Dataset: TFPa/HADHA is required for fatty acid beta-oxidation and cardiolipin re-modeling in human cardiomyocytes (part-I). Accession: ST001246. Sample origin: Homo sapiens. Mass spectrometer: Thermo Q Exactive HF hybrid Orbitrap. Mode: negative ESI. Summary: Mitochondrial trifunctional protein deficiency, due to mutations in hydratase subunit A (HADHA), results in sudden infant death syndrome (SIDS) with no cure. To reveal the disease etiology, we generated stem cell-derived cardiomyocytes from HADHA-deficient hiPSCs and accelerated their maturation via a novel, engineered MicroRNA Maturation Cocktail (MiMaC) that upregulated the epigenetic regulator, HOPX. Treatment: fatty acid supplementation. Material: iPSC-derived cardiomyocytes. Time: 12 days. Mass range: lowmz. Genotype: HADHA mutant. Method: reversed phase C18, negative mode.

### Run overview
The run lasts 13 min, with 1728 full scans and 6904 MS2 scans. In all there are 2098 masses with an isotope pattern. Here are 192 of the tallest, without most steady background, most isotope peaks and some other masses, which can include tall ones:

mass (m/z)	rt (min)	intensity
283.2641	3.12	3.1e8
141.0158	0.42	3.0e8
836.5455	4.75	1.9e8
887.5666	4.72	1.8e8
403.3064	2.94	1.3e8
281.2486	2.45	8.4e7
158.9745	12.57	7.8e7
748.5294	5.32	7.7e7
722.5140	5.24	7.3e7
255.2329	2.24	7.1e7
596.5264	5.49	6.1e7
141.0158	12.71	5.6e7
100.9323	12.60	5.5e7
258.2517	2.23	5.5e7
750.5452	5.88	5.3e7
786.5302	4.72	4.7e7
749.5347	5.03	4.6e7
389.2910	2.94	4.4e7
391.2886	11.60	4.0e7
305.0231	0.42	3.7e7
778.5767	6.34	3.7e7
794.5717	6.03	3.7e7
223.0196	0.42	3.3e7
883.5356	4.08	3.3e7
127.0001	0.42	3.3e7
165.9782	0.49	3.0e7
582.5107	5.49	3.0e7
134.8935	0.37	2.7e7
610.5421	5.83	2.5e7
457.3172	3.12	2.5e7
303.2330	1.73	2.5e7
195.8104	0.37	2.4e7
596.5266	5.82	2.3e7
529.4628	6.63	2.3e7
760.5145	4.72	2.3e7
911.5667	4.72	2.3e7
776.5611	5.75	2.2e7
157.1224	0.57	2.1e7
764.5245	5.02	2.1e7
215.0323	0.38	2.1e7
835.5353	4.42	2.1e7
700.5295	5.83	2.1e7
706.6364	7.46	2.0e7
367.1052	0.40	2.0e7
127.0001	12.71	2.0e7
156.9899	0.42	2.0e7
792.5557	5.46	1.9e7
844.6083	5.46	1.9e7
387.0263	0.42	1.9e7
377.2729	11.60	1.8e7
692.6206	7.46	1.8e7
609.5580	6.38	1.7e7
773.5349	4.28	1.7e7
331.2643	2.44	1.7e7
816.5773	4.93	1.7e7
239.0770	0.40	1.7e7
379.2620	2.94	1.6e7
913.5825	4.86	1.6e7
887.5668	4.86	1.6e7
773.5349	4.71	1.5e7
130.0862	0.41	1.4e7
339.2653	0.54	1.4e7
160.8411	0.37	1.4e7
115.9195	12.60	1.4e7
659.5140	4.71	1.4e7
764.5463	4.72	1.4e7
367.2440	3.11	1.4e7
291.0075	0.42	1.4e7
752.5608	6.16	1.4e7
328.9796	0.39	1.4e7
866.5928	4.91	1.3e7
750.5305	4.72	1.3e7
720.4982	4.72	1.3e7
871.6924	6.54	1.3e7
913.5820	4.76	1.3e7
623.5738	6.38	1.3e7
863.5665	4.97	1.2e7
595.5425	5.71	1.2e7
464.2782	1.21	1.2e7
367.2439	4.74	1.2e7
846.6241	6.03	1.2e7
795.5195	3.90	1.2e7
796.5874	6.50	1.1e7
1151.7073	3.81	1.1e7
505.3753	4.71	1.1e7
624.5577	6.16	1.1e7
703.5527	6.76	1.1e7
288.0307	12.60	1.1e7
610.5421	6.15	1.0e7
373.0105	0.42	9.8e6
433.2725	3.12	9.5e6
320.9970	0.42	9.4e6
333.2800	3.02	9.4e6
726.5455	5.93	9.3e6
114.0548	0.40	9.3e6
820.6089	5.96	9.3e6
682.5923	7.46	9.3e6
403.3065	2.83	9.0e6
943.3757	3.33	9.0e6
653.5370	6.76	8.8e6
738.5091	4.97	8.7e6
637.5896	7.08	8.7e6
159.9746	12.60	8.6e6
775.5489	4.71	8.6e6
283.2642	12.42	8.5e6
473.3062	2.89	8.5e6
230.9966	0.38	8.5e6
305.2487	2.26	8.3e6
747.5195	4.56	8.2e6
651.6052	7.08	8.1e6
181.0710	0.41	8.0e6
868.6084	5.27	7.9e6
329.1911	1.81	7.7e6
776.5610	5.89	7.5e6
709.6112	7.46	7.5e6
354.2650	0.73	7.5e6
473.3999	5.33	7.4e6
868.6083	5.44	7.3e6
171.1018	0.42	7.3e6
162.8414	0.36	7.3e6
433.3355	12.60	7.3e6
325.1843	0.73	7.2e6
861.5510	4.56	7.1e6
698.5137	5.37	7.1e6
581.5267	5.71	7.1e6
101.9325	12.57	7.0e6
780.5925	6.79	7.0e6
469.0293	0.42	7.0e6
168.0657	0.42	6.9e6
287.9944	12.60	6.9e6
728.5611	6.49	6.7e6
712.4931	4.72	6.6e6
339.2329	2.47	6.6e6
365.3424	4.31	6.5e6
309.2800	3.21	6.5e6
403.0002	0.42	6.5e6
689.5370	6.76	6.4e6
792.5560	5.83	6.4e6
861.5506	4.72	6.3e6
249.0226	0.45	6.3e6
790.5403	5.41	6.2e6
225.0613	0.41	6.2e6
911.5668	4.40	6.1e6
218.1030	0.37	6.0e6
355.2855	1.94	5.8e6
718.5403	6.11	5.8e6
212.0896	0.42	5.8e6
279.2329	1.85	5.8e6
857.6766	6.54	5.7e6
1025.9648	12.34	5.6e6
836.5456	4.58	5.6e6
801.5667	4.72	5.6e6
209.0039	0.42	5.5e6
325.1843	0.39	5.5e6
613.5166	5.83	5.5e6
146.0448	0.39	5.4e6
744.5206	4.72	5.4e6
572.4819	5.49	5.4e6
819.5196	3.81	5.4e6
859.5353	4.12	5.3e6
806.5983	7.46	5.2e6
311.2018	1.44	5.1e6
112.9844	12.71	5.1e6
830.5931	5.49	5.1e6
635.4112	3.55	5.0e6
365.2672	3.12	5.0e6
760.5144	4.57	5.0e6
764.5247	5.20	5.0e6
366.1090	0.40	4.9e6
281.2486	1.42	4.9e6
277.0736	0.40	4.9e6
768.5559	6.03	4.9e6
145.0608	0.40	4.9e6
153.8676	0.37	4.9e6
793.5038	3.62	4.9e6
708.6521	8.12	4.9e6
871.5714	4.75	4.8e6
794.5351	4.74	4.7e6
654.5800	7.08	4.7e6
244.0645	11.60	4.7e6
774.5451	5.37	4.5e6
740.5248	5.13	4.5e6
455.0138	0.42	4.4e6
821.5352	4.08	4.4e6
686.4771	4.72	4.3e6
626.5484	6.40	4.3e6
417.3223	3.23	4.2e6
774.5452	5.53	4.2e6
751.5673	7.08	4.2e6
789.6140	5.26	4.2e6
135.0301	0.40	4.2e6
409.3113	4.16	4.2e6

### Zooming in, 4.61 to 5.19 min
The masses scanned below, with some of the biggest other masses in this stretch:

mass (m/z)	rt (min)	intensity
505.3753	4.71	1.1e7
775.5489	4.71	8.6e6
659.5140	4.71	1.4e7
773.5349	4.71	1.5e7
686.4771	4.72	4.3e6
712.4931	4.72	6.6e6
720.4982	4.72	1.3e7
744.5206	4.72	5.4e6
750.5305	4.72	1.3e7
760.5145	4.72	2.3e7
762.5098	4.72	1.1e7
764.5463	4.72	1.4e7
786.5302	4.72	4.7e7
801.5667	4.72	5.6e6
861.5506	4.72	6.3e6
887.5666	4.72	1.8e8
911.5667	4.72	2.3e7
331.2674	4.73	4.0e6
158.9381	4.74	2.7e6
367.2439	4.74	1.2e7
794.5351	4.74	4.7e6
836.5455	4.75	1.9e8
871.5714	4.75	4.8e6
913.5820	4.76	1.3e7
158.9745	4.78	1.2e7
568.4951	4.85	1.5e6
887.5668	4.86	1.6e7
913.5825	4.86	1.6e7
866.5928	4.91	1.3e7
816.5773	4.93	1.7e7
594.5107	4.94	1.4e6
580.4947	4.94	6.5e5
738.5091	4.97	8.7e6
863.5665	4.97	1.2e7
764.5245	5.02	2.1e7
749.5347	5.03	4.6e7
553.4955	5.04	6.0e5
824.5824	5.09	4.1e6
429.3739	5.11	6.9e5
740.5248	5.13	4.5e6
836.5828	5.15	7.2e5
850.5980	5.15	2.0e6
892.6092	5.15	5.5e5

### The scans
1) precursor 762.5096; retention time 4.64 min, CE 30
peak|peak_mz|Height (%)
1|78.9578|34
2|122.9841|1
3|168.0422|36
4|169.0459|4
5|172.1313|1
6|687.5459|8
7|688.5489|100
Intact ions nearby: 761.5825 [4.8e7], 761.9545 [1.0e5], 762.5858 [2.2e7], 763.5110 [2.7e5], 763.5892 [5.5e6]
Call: Best ion formula, uncertain: C43H73NO8P-. Much of the strong signal is not assigned to this ion. The spectrum may be mixed.

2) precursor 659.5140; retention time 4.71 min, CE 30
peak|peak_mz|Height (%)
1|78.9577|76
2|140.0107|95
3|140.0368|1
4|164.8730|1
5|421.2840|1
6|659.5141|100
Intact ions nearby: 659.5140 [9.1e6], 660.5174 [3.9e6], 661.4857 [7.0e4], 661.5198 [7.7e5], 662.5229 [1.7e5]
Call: The ion is C36H72N2O6P-.

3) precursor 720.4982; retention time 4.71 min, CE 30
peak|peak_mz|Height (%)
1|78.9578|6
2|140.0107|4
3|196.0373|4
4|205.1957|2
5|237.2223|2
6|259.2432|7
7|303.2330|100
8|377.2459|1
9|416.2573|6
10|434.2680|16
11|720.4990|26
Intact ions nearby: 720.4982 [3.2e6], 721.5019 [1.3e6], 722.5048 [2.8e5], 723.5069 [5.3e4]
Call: A weak lead: PE O-36:6, C41H72NO7P, [M-H]-.
Assigned peaks:
720.4990 = C41H71NO7P- (precursor)
434.2680 = C21H41NO6P-
416.2573 = C21H39NO5P-
303.2330 = C20H31O2-
259.2432 = C19H31-

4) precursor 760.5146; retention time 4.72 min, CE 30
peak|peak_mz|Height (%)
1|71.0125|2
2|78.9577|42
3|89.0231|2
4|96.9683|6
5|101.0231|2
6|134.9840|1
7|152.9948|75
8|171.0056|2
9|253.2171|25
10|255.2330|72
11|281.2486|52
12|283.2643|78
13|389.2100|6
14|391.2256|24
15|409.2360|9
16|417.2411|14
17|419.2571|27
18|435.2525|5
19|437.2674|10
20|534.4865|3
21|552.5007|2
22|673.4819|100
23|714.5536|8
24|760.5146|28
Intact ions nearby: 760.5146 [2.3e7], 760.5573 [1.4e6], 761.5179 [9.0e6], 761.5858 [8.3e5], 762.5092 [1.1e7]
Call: Lipid: PS 34:1 (C40H76NO10P, [M-H]-). Sum composition; the individual chains are not resolved.
Assigned peaks:
760.5146 = C40H75NO10P- (precursor)
673.4819 = C37H70O8P- loss of C3H5NO2
437.2674 = C21H42O7P-
435.2525 = C21H40O7P-
419.2571 = C21H40O6P-
417.2411 = C21H38O6P-
409.2360 = C19H38O7P-
391.2256 = C19H36O6P-
389.2100 = C19H34O6P-
283.2643 = C18H35O2-
281.2486 = C18H33O2-
255.2330 = C16H31O2-
253.2171 = C16H29O2-
152.9948 = C3H6O5P-

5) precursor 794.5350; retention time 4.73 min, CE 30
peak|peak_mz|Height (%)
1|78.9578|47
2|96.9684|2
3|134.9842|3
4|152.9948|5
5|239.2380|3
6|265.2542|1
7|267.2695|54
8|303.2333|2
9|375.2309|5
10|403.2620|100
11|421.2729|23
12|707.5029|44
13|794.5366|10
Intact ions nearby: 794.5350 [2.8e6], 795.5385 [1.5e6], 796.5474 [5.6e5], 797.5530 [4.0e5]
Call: A weak lead: PS O-38:5, C44H78NO9P, [M-H]-.
Assigned peaks:
794.5366 = C44H77NO9P- (precursor)
707.5029 = C41H72O7P- loss of C3H5NO2
421.2729 = C21H42O6P-
403.2620 = C21H40O5P-
375.2309 = C19H36O5P-
267.2695 = C18H35O-
152.9948 = C3H6O5P-

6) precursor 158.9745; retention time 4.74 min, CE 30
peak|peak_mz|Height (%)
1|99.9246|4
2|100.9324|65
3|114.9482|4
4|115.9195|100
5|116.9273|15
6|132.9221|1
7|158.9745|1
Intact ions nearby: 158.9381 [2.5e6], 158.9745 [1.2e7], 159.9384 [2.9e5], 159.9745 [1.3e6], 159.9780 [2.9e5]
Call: Reads as inorganic or metal-containing ion.

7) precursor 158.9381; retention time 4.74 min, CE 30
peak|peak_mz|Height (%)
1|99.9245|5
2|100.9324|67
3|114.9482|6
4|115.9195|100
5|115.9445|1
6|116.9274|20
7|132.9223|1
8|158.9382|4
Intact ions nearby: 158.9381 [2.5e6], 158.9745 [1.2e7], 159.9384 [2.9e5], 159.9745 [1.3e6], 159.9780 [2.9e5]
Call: Reads as inorganic or metal-containing ion. The spectrum may be mixed.

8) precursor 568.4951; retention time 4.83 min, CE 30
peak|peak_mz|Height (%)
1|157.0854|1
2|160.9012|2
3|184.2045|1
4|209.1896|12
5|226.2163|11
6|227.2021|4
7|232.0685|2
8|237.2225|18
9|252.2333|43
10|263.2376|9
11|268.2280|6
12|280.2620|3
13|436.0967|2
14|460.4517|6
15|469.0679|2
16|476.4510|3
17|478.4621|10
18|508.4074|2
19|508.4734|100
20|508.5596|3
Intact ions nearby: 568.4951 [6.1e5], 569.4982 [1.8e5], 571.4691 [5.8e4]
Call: C34H66NO5-; most likely C32H63NO3 as [M+CH3COO]-. No structure assigned. Class: Sphingolipids.
Assigned peaks:
508.4734 = C32H62NO3- loss of C2H4O2
478.4621 = C31H60NO2- loss of C3H6O3
460.4517 = C31H58NO-
268.2280 = C16H30NO2-
263.2376 = C18H31O-
252.2333 = C16H30NO-
237.2225 = C16H29O-

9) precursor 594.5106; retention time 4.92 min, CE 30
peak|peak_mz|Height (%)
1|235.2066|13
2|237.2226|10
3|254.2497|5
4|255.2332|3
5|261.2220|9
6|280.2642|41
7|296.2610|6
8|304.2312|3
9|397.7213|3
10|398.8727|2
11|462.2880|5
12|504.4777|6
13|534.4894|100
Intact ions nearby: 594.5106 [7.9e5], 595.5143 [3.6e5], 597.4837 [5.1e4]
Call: A weak lead: Cer 34:2;O2, C34H65NO3, [M+CH3COO]-.
Assigned peaks:
534.4894 = C34H64NO3- loss of C2H4O2
504.4777 = C33H62NO2- loss of C3H6O3
280.2642 = C18H34NO-
261.2220 = C18H29O-
254.2497 = C16H32NO-
237.2226 = C16H29O-
235.2066 = C16H27O-

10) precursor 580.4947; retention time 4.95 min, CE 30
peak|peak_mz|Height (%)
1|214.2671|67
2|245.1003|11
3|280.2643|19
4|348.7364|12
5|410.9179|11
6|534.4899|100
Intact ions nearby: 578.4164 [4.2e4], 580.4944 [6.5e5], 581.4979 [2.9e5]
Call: Elutes with scan 9, and together they fit one molecule, C34H65NO3, as [M+CH3COO]- there and [M+HCOO]- here. That would make the ion C35H66NO5-.
Assigned peaks:
534.4899 = C34H64NO3- loss of CH2O2
280.2643 = C18H34NO-

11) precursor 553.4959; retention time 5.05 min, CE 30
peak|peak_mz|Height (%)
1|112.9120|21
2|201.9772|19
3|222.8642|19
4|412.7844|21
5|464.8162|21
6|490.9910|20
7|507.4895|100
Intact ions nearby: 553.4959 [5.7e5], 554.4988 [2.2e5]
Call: Best ion formula, uncertain: C33H65N2O4-. A better scan would help confirm this. Much of the strong signal is not assigned to this ion.

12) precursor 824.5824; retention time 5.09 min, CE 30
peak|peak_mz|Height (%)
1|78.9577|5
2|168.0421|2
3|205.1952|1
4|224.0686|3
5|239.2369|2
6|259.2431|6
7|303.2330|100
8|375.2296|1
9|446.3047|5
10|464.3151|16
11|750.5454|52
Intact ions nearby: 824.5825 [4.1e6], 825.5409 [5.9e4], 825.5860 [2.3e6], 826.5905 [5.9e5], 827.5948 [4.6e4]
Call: A weak lead: PC O-36:5, C44H80NO7P, [M+CH3COO]-.
Assigned peaks:
750.5454 = C43H77NO7P- loss of C3H6O2
464.3151 = C23H47NO6P-
446.3047 = C23H45NO5P-
303.2330 = C20H31O2-
259.2431 = C19H31-

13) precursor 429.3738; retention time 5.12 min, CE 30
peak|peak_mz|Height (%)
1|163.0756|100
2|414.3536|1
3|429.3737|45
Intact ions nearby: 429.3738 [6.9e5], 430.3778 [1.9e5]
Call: [M-H]- of C29H50O2; probably alpha-Tocopherol, Cc1c(C)c2c(c(C)c1O)CCC(C)(CCCC(C)CCCC(C)CCCC(C)C)O2 or a near isomer. Class: Prenol lipids.
Ranked candidates for C29H50O2 [M-H]-:
alpha-Tocopherol, Cc1c(C)c2c(c(C)c1O)CCC(C)(CCCC(C)CCCC(C)CCCC(C)C)O2 0.48
Cc1c(C)c2c(c(C)c1O)CC(CCCC(C)CCCC(C)CCCC(C)C)C(C)O2 0.10
Cc1c(C)c2c(c(C)c1O)OCC(C)(CCCC(C)CCCC(C)CCCC(C)C)C2 0.06
2-hexadecyl-2,5,7,8-tetramethyl-3,4-dihydrochromen-6-ol, CCCCCCCCCCCCCCCCC1(C)CCc2c(C)c(O)c(C)c(C)c2O1 0.06
Cc1c(C)c2c(c(C)c1O)CCC(C)(CCCC(C)CC(C)CCCCCC(C)C)O2 0.04
not listed 0.26
Assigned peaks:
429.3737 = C29H49O2- (precursor)
163.0756 = C10H11O2-

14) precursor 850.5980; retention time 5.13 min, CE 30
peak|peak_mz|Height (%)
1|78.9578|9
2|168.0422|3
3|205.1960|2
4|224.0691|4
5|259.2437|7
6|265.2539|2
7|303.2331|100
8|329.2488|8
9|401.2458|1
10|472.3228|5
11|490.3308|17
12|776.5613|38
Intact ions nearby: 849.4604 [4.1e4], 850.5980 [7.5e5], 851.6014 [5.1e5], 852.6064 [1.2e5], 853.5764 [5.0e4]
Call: A weak lead: PC O-38:6, C46H82NO7P, [M+CH3COO]-.
Assigned peaks:
776.5613 = C45H79NO7P- loss of C3H6O2
490.3308 = C25H49NO6P-
329.2488 = C22H33O2-
303.2331 = C20H31O2-
259.2437 = C19H31-

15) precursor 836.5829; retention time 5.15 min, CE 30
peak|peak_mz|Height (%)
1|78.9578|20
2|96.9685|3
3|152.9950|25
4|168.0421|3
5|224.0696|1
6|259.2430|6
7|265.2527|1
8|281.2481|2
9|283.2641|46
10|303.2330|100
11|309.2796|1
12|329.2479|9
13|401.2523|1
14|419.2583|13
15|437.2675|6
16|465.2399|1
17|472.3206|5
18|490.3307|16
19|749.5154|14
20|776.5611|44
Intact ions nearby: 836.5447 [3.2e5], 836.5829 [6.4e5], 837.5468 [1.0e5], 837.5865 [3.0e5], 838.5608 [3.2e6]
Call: Comes out with scan 14, and together they fit one molecule, C46H82NO7P, as [M+CH3COO]- there and [M+HCOO]- here. A weak lead: PC O-38:6, C46H82NO7P, [M+HCOO]-.
Assigned peaks:
776.5611 = C45H79NO7P- loss of C2H4O2
749.5154 = C46H72NO5P-•
490.3307 = C25H49NO6P-
472.3206 = C25H47NO5P-
437.2675 = C21H42O7P-
419.2583 = C28H35O3-
329.2479 = C22H33O2-
303.2330 = C20H31O2-
283.2641 = C18H35O2-
259.2430 = C19H31-
152.9950 = C3H6O5P-

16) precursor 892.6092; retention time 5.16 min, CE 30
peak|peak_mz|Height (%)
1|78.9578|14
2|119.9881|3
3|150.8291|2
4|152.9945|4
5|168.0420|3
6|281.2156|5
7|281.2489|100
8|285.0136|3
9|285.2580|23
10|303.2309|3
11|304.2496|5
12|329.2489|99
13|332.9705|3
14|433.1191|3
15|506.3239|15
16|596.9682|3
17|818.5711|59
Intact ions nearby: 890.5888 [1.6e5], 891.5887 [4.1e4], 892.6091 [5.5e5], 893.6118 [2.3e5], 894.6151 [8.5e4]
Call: Fragments are those of a phosphatidylcholine. Mass fits PC 18:1_22:5, C48H84NO8P, as [M+CH3COO]-.
Assigned peaks:
818.5711 = C47H81NO8P- loss of C3H6O2
506.3239 = C25H49NO7P-
329.2489 = C22H33O2-
304.2496 = C16H34NO4-
285.2580 = C21H33-
281.2489 = C18H33O2-

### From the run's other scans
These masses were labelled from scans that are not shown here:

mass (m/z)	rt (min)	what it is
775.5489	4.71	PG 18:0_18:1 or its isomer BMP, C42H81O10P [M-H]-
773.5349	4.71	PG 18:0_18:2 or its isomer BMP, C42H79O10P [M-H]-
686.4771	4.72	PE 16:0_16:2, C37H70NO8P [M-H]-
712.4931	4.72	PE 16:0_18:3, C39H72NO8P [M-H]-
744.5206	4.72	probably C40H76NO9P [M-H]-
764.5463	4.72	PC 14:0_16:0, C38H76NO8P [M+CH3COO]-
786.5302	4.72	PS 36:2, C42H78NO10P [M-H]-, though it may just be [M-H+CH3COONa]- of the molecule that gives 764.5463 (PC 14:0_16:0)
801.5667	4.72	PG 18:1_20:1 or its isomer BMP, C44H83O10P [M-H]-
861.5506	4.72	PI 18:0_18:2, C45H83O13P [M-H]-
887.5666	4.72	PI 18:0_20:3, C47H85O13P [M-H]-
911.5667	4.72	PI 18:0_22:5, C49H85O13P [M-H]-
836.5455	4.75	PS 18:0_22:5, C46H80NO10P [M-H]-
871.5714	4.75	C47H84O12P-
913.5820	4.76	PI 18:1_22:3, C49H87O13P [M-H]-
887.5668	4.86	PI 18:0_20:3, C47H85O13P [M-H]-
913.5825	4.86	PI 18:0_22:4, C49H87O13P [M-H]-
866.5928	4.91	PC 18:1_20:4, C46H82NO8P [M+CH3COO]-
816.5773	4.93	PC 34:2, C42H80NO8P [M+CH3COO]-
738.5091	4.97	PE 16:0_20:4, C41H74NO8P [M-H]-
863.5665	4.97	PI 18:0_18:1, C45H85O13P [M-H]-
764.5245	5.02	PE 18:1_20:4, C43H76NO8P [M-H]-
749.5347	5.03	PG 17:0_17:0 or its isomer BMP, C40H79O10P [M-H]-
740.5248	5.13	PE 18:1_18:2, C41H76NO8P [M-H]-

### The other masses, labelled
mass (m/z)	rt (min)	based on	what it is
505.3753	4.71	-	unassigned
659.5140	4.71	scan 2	probably C36H72N2O6P-
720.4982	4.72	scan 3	tentatively PE O-36:6, C41H72NO7P [M-H]-
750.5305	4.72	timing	probably [M+HCOO]- of the molecule that gives 764.5463 (PC 14:0_16:0)
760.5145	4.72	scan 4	PS 34:1, C40H76NO10P [M-H]-
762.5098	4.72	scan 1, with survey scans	probably an isotope peak of 760.5145, and not the ion that its scan alone suggests
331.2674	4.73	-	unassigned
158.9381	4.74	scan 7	probably an inorganic or metal-containing ion
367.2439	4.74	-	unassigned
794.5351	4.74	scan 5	tentatively PS O-38:5, C44H78NO9P [M-H]-
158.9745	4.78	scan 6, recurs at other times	probably an inorganic or metal-containing ion (perhaps background, or a peak's tail)
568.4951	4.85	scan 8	probably C32H63NO3 [M+CH3COO]-
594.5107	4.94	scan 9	tentatively Cer 34:2;O2, C34H65NO3 [M+CH3COO]-
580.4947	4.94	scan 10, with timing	probably [M+HCOO]- of the molecule that gives 594.5107 (tentatively Cer 34:2;O2)
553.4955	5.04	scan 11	tentatively C33H65N2O4- (the spectrum may be mixed)
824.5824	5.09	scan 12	tentatively PC O-36:5, C44H80NO7P [M+CH3COO]-
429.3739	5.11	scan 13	likely alpha-Tocopherol or an isomer, C29H50O2 [M-H]-
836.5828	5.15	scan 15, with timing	probably [M+HCOO]- of the molecule that gives 850.5980 (tentatively PC O-38:6)
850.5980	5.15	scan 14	tentatively PC O-38:6, C46H82NO7P [M+CH3COO]-
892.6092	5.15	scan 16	PC 18:1_22:5, C48H84NO8P [M+CH3COO]-

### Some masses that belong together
- At 4.72 min, 2 masses probably come from one molecule, PC 14:0_16:0 (C38H76NO8P): 764.5463 [M+CH3COO]- and 750.5305 [M+HCOO]-.
- At 4.94 min, 2 masses probably come from one molecule, tentatively Cer 34:2;O2 (C34H65NO3): 594.5107 [M+CH3COO]- and 580.4947 [M+HCOO]-.
- At 5.15 min, 2 masses probably come from one molecule, tentatively PC O-38:6 (C46H82NO7P): 850.5980 [M+CH3COO]- and 836.5828 [M+HCOO]-.